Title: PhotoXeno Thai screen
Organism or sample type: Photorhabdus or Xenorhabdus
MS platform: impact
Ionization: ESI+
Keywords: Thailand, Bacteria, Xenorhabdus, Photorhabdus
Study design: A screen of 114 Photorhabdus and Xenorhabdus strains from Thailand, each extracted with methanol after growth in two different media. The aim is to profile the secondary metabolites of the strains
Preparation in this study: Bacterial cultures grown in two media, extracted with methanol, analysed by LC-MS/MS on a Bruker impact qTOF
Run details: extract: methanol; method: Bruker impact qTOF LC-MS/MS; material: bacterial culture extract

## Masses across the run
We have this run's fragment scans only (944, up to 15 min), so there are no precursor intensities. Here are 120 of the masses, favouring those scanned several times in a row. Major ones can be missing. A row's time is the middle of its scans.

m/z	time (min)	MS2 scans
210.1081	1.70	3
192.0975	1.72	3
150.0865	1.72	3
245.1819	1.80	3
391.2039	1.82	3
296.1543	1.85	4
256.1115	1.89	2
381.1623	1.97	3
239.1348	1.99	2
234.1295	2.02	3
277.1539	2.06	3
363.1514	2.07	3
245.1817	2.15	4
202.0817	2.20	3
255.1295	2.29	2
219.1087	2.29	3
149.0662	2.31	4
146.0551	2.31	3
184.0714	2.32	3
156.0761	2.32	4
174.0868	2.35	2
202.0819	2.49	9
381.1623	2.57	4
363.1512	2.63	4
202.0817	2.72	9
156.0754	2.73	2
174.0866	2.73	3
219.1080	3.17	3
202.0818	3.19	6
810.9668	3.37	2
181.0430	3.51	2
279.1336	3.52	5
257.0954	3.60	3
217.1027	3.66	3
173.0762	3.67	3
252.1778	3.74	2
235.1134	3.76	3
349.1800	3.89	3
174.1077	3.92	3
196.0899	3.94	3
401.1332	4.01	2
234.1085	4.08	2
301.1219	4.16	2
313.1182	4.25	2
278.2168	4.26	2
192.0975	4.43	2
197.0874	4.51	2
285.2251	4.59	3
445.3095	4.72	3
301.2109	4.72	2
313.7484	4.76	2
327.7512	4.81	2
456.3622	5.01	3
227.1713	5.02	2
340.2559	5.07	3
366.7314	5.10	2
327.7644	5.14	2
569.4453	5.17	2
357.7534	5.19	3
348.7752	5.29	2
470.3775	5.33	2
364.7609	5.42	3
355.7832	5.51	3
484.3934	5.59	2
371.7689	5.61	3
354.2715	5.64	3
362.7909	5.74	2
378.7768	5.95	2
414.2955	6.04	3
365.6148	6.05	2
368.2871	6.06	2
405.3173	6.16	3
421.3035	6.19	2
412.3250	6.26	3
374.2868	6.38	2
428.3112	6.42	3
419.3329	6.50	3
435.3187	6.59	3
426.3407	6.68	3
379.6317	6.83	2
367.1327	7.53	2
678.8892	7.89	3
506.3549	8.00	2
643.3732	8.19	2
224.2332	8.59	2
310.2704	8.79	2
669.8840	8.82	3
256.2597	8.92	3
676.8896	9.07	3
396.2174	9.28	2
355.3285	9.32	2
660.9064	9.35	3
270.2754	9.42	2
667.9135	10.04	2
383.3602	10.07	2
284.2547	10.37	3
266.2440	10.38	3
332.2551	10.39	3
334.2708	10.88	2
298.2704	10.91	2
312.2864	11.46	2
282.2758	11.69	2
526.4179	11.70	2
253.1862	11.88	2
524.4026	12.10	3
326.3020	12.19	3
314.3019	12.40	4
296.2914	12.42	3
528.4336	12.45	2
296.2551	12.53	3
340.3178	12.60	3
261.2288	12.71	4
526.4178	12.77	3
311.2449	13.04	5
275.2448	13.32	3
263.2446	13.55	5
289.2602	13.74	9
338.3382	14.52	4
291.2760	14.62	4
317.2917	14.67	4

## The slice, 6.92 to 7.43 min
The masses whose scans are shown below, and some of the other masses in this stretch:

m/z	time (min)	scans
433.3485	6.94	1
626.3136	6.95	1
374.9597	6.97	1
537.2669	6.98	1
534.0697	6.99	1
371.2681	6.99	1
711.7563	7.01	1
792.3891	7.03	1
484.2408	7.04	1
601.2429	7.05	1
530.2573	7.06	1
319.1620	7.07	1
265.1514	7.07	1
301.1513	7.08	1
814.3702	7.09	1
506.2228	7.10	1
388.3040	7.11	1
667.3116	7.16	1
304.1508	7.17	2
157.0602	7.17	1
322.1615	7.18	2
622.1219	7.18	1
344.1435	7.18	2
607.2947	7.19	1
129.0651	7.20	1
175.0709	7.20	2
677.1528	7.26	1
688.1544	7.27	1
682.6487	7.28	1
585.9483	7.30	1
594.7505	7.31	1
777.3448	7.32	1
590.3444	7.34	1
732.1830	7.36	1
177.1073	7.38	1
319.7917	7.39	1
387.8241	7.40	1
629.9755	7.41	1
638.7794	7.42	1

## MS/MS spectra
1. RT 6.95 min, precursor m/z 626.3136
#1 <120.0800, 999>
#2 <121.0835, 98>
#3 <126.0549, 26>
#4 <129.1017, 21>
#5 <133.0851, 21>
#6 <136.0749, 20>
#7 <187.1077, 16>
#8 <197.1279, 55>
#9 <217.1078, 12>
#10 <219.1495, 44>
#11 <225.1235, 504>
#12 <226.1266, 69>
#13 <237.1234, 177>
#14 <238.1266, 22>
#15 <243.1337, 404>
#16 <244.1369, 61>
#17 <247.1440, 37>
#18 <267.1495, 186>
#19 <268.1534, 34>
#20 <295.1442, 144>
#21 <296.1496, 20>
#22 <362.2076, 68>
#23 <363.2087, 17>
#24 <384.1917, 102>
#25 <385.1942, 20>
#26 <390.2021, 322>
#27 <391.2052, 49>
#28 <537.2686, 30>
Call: Tentative composition C32H44N5O8+. (p = 0.57).
Peak assignments: 267.1495 = C17H19N2O+; 219.1495 = C13H19N2O+; 197.1279 = C10H17N2O2+; 120.0800 = C8H10N+
Ranked candidates for C32H43N5O8 [M+H]+: CCC(C)C(N)C(=O)NC(CCC(=O)O)C(=O)NC(Cc1ccccc1)C(=O)NC(Cc1ccccc1)C(=O)NC(C)C(=O)O: 26%; CCOC(=O)CC(NC(=O)C(N)C(C)C)C(=O)NC(Cc1ccccc1)C(=O)NC(Cc1ccccc1)C(=O)NC(C)C(=O)O (in silico): 4%; none of these: 70%

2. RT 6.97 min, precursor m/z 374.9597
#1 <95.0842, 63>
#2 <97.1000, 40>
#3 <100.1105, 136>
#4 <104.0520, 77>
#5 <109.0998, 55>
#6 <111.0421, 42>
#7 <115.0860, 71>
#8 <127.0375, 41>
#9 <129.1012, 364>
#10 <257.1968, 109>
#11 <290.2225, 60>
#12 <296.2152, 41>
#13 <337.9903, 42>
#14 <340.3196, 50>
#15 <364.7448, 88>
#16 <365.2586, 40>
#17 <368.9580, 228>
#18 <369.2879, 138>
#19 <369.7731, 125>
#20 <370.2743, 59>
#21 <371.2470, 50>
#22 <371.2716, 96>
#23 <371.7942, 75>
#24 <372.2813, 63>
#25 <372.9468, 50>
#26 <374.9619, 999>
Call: Fragments with one fitting formula: 115.0860 C5H11N2O+, 100.1105 C6H14N+, 97.1000 C7H13+.

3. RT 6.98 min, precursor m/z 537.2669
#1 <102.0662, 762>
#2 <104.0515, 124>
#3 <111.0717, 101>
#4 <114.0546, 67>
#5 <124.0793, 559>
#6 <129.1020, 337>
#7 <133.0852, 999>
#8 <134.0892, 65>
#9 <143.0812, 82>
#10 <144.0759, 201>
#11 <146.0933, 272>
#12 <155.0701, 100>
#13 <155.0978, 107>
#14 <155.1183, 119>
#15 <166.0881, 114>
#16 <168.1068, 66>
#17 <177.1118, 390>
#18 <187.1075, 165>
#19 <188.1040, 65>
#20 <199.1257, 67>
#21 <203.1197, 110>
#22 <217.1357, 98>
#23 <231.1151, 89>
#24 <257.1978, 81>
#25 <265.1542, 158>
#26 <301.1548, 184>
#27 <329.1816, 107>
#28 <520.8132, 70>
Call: Unknown.

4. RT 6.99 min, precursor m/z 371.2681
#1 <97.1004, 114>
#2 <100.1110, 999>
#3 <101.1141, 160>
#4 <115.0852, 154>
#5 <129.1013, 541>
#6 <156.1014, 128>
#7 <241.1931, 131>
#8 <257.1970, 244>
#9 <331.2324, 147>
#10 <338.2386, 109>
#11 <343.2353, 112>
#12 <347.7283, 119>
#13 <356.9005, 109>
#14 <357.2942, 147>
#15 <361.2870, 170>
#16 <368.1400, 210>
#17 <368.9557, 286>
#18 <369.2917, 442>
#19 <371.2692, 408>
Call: Mass differences fit C2H4 to 343.2353. Fragments with one fitting formula: 115.0852 C5H11N2O+, 100.1110 C6H14N+, 97.1004 C7H13+.

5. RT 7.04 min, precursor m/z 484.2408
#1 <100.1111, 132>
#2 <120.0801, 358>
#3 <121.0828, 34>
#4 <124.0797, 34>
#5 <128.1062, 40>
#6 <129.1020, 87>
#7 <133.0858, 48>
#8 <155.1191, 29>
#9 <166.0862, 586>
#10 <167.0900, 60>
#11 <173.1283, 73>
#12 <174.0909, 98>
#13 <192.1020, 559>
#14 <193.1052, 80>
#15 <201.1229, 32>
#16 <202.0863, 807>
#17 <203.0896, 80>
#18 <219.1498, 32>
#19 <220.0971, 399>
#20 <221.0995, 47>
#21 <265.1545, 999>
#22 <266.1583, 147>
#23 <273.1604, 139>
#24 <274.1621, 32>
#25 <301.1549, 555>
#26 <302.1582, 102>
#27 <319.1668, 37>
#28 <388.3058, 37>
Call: C26H34N3O6+; most likely C26H33N3O6 as [M+H]+. No structure assigned. (p = 0.96).
Peak assignments: 220.0971 = C12H14NO3+; 202.0863 = C12H12NO2+; 192.1020 = C11H14NO2+; 174.0909 = C11H12NO+; 173.1283 = C8H17N2O2+; 166.0862 = C9H12NO2+; 129.1020 = C6H13N2O+; 120.0801 = C8H10N+; 100.1111 = C6H14N+

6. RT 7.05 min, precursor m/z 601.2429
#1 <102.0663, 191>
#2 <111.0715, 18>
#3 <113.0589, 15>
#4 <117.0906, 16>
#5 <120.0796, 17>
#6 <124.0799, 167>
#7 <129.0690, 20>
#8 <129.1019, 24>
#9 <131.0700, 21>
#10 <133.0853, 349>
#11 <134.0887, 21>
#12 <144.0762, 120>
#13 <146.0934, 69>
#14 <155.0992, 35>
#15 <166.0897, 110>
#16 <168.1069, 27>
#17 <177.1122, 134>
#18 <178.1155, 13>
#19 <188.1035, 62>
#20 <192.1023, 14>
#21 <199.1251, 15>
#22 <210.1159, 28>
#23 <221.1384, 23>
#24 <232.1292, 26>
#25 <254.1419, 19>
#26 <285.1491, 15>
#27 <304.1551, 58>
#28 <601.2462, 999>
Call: Tentative composition C26H42NaO14+. Another ion of the same compound would help confirm this. (p = 0.64).
Peak assignments: 601.2462 = C26H42NaO14+ precursor; 285.1491 = C18H21O3+; 221.1384 = C10H21O5+; 177.1122 = C8H17O4+; 133.0853 = C6H13O3+; 131.0700 = C6H11O3+; 129.0690 = C10H9+; 117.0906 = C6H13O2+; 113.0589 = C6H9O2+

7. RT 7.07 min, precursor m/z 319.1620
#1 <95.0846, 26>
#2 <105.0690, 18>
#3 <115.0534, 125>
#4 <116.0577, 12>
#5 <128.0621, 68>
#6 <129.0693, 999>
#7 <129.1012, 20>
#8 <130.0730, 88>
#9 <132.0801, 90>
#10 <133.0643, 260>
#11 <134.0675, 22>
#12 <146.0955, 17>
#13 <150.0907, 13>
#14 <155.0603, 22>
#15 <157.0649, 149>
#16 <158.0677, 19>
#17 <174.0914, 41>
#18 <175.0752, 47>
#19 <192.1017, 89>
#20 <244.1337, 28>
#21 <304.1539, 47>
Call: Ranked ion formulas (unconfirmed): C17H23N2O4+, score 0.27.

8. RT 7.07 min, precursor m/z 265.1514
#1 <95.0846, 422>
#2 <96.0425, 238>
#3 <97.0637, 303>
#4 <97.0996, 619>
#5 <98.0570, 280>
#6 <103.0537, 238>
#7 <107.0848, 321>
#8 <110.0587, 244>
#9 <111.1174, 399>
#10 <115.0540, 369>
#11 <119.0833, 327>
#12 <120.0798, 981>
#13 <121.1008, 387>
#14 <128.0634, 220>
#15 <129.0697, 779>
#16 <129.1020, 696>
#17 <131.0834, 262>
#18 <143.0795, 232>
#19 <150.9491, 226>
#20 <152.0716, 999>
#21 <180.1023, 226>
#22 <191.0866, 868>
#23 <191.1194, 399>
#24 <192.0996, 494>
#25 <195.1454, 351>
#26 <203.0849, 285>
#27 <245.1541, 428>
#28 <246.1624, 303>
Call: Fragments with one fitting formula: 111.1174 C8H15+, 97.0996 C7H13+.

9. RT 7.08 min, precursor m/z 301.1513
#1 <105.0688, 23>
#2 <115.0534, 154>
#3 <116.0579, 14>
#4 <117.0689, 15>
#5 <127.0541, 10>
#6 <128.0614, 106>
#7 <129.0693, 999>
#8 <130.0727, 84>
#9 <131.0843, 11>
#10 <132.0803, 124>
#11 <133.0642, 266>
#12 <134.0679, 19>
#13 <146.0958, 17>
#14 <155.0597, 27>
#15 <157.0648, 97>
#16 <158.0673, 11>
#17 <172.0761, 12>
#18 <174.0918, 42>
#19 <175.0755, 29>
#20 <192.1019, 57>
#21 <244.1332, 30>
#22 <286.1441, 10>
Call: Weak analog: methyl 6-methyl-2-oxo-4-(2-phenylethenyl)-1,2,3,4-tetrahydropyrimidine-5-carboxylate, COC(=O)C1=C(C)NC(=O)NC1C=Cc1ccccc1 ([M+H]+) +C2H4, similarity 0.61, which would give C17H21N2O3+. Ranked ion formulas (unconfirmed): C17H21N2O3+, score 0.37.

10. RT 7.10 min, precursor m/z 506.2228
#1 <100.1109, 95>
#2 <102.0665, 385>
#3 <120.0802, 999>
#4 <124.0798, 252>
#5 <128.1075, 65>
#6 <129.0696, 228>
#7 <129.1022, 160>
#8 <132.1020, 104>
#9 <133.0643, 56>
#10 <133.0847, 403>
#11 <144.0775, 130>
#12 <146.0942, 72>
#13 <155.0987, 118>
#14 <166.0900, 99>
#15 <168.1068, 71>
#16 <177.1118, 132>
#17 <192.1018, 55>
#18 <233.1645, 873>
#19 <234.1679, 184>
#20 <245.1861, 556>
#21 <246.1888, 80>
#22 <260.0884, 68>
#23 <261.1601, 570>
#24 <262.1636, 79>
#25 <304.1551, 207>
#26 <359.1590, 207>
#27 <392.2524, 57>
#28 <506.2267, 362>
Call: Elutes with scan 5, and together they fit one molecule, C26H33N3O6, as [M+H]+ there and [M+Na]+ here. So this ion is probably C26H33N3NaO6+.
Peak assignments: 506.2267 = C26H33N3NaO6+ precursor; 233.1645 = C14H21N2O+; 192.1018 = C11H14NO2+; 133.0643 = C9H9O+; 132.1020 = C6H14NO2+; 129.1022 = C6H13N2O+; 129.0696 = C10H9+; 128.1075 = C7H14NO+; 120.0802 = C8H10N+; 102.0665 = C3H8N3O+; 100.1109 = C6H14N+

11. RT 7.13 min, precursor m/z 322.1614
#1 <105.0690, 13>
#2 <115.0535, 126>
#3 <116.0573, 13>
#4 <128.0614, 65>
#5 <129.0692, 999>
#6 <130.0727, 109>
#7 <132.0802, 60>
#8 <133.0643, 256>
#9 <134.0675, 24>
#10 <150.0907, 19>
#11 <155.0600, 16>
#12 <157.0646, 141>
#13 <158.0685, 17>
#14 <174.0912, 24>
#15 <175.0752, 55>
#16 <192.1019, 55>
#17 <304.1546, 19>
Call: Tentative composition C15H25NNaO5+. Another ion of the same compound would help confirm this. (p = 0.58).
Peak assignments: 192.1019 = C11H14NO2+; 175.0752 = C11H11O2+; 157.0646 = C11H9O+; 133.0643 = C9H9O+; 132.0802 = C9H10N+; 129.0692 = C10H9+; 115.0535 = C9H7+

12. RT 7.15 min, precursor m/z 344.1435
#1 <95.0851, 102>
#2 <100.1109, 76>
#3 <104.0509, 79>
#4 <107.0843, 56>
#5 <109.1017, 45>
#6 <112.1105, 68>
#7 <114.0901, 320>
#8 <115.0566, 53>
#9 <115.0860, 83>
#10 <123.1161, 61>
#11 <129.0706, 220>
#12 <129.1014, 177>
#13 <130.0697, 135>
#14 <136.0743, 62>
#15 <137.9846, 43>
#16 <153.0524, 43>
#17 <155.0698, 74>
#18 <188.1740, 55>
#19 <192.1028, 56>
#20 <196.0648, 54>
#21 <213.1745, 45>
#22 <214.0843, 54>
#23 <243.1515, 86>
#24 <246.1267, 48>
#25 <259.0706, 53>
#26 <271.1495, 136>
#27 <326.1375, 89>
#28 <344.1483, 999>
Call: Fragments with one fitting formula: 115.0860 C5H11N2O+, 112.1105 C7H14N+, 109.1017 C8H13+, 100.1109 C6H14N+.

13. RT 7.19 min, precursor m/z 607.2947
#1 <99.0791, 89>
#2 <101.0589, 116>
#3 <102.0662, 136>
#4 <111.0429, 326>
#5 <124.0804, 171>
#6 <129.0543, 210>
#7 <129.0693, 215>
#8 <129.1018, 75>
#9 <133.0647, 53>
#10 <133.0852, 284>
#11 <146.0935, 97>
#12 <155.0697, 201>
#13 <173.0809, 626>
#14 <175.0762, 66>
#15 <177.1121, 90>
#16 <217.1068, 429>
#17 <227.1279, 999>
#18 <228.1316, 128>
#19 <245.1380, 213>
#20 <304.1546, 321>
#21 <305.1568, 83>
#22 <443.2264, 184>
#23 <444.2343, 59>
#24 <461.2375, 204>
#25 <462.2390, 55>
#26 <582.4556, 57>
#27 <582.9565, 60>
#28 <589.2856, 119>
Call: Mass differences fit H2O to 589.2856, C6H10O4 to 461.2375.

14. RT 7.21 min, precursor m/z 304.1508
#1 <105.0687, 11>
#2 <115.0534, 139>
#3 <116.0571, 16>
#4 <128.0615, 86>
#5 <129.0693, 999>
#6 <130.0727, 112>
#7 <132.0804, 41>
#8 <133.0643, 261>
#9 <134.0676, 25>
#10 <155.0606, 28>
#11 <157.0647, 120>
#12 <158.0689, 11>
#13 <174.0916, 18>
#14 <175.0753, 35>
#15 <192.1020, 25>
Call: Tentative composition C17H22NO4+. Another ion of the same compound would help confirm this. (p = 0.50).
Peak assignments: 157.0647 = C11H9O+; 133.0643 = C9H9O+; 132.0804 = C9H10N+; 129.0693 = C10H9+; 115.0534 = C9H7+

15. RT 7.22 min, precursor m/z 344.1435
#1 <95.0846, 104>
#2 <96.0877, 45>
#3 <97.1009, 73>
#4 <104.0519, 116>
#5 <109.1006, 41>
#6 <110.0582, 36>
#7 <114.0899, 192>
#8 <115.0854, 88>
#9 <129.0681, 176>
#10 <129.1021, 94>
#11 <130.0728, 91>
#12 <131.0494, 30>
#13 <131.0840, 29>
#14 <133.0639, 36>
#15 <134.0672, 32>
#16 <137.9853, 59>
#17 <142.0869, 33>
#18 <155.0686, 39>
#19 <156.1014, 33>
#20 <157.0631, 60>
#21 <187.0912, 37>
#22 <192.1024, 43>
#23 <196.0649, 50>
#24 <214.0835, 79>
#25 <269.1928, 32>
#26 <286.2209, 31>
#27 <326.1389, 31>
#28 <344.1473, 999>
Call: Fragments with one fitting formula: 115.0854 C5H11N2O+, 97.1009 C7H13+.

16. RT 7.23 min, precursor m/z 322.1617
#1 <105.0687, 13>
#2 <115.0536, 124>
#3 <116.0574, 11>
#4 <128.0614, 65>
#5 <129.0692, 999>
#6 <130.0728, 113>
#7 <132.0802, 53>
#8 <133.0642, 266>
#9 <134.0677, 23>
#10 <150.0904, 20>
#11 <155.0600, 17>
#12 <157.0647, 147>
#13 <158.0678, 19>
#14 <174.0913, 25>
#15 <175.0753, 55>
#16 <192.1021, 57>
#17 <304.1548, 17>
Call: Ranked ion formulas (unconfirmed): C15H25NNaO5+, score 0.08.

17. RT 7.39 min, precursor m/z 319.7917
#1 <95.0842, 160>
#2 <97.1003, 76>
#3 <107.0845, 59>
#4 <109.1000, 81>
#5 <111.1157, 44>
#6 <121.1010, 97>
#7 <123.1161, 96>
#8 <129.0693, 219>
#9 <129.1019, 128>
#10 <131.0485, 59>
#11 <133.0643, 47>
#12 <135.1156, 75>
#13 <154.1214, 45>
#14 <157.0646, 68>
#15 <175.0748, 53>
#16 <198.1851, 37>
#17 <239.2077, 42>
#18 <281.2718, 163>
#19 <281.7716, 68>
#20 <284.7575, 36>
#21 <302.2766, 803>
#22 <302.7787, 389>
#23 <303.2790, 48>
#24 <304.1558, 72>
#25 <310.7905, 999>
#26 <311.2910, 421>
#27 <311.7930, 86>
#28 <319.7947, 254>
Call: Fragments with one fitting formula: 97.1003 C7H13+.

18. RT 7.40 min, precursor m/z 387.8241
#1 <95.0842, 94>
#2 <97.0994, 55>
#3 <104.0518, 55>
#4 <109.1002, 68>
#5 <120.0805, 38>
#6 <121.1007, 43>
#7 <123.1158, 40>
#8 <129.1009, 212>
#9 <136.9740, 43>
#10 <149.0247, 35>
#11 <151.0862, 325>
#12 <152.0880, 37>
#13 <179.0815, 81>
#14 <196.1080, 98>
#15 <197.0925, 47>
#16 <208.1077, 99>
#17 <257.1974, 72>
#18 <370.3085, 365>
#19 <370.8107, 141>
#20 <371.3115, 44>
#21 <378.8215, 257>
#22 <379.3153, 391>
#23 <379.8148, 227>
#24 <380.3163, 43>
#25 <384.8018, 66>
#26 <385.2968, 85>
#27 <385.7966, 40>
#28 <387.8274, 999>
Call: Fragments with one fitting formula: 97.0994 C7H13+.

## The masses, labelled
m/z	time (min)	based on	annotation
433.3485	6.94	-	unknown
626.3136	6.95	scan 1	tentatively C32H44N5O8+
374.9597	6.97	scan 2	unknown
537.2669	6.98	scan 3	unknown
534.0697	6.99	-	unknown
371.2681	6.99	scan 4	unknown
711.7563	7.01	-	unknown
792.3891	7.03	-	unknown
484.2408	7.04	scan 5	probably C26H33N3O6 [M+H]+
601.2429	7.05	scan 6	tentatively C26H42NaO14+
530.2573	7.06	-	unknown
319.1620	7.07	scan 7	unknown
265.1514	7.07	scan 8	unknown
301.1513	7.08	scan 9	unknown
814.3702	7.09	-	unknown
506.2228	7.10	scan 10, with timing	probably [M+Na]+ of the molecule that gives 484.2408 (C26H33N3O6)
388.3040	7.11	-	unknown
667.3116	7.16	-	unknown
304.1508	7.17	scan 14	tentatively C17H22NO4+
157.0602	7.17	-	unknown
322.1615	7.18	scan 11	tentatively C15H25NNaO5+
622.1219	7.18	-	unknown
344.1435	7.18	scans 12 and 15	unknown
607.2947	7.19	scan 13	unknown
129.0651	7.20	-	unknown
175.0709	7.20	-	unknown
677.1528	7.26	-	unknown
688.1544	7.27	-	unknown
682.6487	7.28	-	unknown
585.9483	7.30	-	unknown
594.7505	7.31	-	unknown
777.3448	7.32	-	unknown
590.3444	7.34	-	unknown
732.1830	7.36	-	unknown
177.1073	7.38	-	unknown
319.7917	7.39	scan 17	unknown
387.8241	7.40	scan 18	unknown
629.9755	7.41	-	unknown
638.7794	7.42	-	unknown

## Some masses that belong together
- At 7.04 min, 2 masses probably come from one molecule, C26H33N3O6: 484.2408 [M+H]+ and 506.2228 [M+Na]+.